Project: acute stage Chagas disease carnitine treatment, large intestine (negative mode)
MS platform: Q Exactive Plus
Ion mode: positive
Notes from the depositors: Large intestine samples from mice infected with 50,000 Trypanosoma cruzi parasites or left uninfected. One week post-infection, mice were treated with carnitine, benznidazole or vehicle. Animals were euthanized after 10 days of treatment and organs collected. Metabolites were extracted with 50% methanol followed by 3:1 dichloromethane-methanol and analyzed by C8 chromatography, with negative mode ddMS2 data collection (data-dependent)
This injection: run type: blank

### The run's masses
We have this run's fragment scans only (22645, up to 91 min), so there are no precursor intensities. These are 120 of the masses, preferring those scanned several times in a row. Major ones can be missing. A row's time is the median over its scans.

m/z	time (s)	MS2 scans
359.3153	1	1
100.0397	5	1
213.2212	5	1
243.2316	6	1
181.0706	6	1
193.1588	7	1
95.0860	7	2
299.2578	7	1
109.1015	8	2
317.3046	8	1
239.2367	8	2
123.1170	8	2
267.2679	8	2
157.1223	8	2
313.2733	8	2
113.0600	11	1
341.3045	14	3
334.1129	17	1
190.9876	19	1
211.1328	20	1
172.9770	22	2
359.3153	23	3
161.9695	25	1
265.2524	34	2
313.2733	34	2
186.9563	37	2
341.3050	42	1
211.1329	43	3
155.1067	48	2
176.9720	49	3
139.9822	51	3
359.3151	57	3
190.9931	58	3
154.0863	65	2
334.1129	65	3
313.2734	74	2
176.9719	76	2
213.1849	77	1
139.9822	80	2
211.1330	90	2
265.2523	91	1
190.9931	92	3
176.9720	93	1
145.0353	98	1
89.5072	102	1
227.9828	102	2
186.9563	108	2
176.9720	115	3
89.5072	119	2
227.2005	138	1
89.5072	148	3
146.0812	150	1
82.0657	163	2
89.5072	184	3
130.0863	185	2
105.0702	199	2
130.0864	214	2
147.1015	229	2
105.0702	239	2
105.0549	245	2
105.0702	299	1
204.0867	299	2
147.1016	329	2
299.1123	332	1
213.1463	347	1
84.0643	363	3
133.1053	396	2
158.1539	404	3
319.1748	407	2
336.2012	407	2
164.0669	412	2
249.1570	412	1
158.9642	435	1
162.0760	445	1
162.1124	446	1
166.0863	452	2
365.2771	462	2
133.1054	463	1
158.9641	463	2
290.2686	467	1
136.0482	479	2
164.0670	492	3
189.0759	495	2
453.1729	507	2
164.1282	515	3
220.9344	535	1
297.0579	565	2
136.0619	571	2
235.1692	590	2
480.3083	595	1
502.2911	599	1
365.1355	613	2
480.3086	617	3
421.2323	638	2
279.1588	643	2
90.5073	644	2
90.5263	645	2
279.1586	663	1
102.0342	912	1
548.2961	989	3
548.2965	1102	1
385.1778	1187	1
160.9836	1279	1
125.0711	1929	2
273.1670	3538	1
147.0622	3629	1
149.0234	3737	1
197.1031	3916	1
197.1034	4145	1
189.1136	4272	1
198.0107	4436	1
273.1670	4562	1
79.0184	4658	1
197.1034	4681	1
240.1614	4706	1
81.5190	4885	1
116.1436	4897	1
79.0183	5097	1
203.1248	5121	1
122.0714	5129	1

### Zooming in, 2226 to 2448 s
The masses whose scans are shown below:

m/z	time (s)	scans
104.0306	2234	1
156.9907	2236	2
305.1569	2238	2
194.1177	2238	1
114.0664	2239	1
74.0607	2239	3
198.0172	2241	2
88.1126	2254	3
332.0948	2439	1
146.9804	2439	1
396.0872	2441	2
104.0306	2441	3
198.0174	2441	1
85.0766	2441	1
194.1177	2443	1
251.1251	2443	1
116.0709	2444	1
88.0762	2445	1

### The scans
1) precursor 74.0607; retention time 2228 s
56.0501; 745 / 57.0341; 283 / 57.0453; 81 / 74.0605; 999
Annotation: Fragment formulas: 57.0341 C3H5O+, 56.0501 C3H6N+. Best ion formula, uncertain: C3H8NO+.
Candidates for C3H7NO [M+H]+, with the chance of each: 2-aminoprop-2-en-1-ol, C=C(N)CO: 0.15; N-Methylacetamide, CNC(C)=O: 0.11; Propanamide, CCC(N)=O: 0.09; 3-aminoprop-2-en-1-ol, NC=CCO: 0.08; Aminoacetone, CC(=O)CN: 0.07; none of these: 0.50

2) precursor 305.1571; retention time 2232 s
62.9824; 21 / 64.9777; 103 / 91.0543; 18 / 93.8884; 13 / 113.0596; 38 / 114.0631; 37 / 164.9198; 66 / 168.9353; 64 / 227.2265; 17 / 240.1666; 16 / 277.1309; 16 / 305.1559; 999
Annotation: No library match. No formula scored well. Fragments with one fitting formula: 113.0596 C6H9O2+, 91.0543 C7H7+. Possible markers: 91.0543 (benzyl or tropylium).

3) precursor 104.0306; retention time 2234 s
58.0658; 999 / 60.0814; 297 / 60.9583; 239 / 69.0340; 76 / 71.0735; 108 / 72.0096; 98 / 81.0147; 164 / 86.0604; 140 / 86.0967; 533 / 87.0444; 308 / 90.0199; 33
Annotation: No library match. No formula scored well.

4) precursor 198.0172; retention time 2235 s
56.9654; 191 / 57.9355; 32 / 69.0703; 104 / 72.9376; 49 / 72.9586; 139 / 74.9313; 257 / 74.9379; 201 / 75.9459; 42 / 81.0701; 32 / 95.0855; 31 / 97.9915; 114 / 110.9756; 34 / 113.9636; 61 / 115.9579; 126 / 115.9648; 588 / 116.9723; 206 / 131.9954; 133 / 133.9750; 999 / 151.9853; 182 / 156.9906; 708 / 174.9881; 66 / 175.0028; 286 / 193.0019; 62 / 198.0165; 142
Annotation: Likely inorganic or metal-containing ion.

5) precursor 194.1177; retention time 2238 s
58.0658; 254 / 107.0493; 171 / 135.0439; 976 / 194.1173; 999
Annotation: Assigned ions: 135.0439 C8H7O2+, 107.0493 C7H7O+, 58.0658 C3H8N+. Tentatively (4-carboxyphenyl)methyl-trimethylazanium, C[N+](C)(C)Cc1ccc(C(=O)O)cc1 (C11H16NO2, [M]+).
Candidates for C11H16NO2 [M]+, with the chance of each: (4-carboxyphenyl)methyl-trimethylazanium, C[N+](C)(C)Cc1ccc(C(=O)O)cc1: 0.58; (3-carboxyphenyl)methyl-trimethylazanium, C[N+](C)(C)Cc1cccc(C(=O)O)c1: 0.06; none of these: 0.36

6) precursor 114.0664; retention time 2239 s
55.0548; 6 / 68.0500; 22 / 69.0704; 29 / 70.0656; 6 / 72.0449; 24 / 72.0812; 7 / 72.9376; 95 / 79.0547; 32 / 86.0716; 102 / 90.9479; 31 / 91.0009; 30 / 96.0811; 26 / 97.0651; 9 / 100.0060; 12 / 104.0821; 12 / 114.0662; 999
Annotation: Tentatively Creatinine, CN1CC(=O)NC1=N or a related isomer (C4H7N3O, [M+H]+).

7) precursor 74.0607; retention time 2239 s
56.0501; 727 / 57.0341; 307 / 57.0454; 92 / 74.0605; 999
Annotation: Assigned product ions: 57.0341 C3H5O+, 56.0501 C3H6N+. Best ion formula, uncertain: C3H8NO+.
Candidates for C3H7NO [M+H]+, with the chance of each: 2-aminoprop-2-en-1-ol, C=C(N)CO: 0.15; N-Methylacetamide, CNC(C)=O: 0.11; Propanamide, CCC(N)=O: 0.09; 3-aminoprop-2-en-1-ol, NC=CCO: 0.08; Aminoacetone, CC(=O)CN: 0.07; none of these: 0.50

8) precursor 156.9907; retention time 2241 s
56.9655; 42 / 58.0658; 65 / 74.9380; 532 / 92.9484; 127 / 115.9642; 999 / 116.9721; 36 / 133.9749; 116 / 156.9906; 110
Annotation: Likely inorganic or metal-containing ion.

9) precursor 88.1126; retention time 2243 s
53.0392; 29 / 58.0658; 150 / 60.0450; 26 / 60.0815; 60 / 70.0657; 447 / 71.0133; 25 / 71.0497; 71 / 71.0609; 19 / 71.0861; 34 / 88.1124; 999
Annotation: Likely formula C5H13N ([M+H]+, ion C5H14N+).

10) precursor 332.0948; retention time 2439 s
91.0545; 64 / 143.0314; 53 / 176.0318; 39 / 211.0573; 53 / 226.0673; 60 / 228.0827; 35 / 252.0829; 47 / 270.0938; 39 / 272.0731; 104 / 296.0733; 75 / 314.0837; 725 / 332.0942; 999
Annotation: Fragment formulas: 272.0731 C9H15NNaO7+, 91.0545 C7H7+. Tentatively N-acetylneuraminate, CC(=O)NC1C(O)CC(O)(C(=O)O)OC1C(O)C(O)CO (C11H19NO9, [M+Na]+).

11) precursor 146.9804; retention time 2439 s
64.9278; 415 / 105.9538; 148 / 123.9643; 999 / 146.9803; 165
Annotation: Likely magnesium adduct ion: MgC2H4N2O2Cl+.

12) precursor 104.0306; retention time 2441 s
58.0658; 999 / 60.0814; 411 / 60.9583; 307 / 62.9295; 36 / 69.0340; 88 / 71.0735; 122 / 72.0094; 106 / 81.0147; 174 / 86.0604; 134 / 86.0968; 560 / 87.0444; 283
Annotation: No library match. No formula scored well.

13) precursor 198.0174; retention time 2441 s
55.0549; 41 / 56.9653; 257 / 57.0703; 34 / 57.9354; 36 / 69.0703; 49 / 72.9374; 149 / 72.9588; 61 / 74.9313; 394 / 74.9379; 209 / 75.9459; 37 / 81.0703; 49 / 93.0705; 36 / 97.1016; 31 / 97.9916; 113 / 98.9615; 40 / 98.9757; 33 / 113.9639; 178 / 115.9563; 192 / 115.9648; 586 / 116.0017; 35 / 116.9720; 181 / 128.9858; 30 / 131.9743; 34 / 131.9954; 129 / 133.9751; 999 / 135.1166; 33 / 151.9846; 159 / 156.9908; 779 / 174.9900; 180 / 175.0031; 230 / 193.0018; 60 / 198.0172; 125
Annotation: Likely inorganic or metal-containing ion.

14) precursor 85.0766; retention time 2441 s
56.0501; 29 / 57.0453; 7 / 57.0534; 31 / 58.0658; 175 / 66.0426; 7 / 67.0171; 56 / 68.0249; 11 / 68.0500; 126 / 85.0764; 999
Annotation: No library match. No formula scored well. Precursor loses NH3 to 68.0500, HCN to 58.0658.

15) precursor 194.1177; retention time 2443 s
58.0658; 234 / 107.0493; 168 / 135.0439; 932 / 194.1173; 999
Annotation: Tentatively (4-carboxyphenyl)methyl-trimethylazanium, C[N+](C)(C)Cc1ccc(C(=O)O)cc1 (C11H16NO2, [M]+).
Candidates for C11H16NO2 [M]+, with the chance of each: (4-carboxyphenyl)methyl-trimethylazanium, C[N+](C)(C)Cc1ccc(C(=O)O)cc1: 0.58; (3-carboxyphenyl)methyl-trimethylazanium, C[N+](C)(C)Cc1cccc(C(=O)O)c1: 0.06; none of these: 0.36

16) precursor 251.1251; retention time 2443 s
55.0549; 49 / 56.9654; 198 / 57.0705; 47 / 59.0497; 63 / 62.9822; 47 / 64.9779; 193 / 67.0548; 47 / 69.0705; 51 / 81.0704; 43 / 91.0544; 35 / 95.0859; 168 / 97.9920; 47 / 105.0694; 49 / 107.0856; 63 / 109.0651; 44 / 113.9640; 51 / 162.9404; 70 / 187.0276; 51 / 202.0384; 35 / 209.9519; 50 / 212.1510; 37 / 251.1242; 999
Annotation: Best ion formula, uncertain: C12H20NaO4+. The call may need more than this one scan.

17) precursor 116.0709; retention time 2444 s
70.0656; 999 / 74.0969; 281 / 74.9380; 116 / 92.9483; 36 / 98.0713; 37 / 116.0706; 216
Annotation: [M+H]+ of C5H9NO2, probably Proline, O=C(O)C1CCCN1. Likely class: Carboxylic acids and derivatives.
Candidates for C5H9NO2 [M+H]+, with the chance of each: Proline, O=C(O)C1CCCN1: 0.81; 2-(prop-1-enylamino)acetic acid, CC=CNCC(=O)O: 0.03; none of these: 0.16

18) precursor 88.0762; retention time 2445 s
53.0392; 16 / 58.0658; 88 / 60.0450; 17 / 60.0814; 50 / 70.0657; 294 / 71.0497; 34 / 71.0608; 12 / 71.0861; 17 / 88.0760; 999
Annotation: Assigned ions: 70.0657 C4H8N+, 58.0658 C3H8N+. Likely formula C4H9NO ([M+H]+, ion C4H10NO+).
Candidates for C4H9NO [M+H]+, with the chance of each: 2-methylazetidin-2-ol, CC1(O)CCN1: 0.07; 3-aminobut-3-en-2-ol, C=C(N)C(C)O: 0.05; 1-imino-2-methylpropan-2-ol, CC(C)(O)C=N: 0.03; none of these: 0.85

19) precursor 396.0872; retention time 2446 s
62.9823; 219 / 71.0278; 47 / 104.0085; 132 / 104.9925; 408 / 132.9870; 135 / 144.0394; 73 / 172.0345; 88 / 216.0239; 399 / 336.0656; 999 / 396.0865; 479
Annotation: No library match. No formula scored well. Precursor loses C2H4O2 to 336.0656, C6H12O6 to 216.0239.

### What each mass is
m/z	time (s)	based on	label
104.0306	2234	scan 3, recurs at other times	no label (perhaps background, or a peak's tail)
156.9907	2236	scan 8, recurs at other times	probably an inorganic or metal-containing ion (perhaps background, or a peak's tail)
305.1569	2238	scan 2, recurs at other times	no label (perhaps background, or a peak's tail)
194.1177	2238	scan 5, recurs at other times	tentatively (4-carboxyphenyl)methyl-trimethylazanium, C11H16NO2 [M]+, usually a lab contaminant (perhaps background, or a peak's tail)
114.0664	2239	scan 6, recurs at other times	tentatively Creatinine or an isomer, C4H7N3O [M+H]+ (perhaps background, or a peak's tail)
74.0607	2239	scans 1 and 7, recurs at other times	tentatively C3H8NO+ (perhaps background, or a peak's tail)
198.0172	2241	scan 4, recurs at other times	probably an inorganic or metal-containing ion (perhaps background, or a peak's tail)
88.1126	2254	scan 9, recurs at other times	probably C5H13N [M+H]+ (perhaps background, or a peak's tail)
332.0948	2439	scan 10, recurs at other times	tentatively N-acetylneuraminate, C11H19NO9 [M+Na]+ (perhaps background, or a peak's tail)
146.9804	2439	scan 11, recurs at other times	probably a magnesium adduct ion (perhaps background, or a peak's tail)
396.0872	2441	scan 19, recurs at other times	no label (perhaps background, or a peak's tail)
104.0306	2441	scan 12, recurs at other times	no label (perhaps background, or a peak's tail)
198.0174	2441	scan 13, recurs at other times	probably an inorganic or metal-containing ion (perhaps background, or a peak's tail)
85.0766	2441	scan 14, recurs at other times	no label (perhaps background, or a peak's tail)
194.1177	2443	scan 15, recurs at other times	tentatively (4-carboxyphenyl)methyl-trimethylazanium, C11H16NO2 [M]+, usually a lab contaminant (perhaps background, or a peak's tail)
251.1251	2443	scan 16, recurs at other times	tentatively C12H20NaO4+ (perhaps background, or a peak's tail)
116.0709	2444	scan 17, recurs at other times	likely Proline, C5H9NO2 [M+H]+ (perhaps background, or a peak's tail)
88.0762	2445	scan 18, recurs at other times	probably C4H9NO [M+H]+ (perhaps background, or a peak's tail)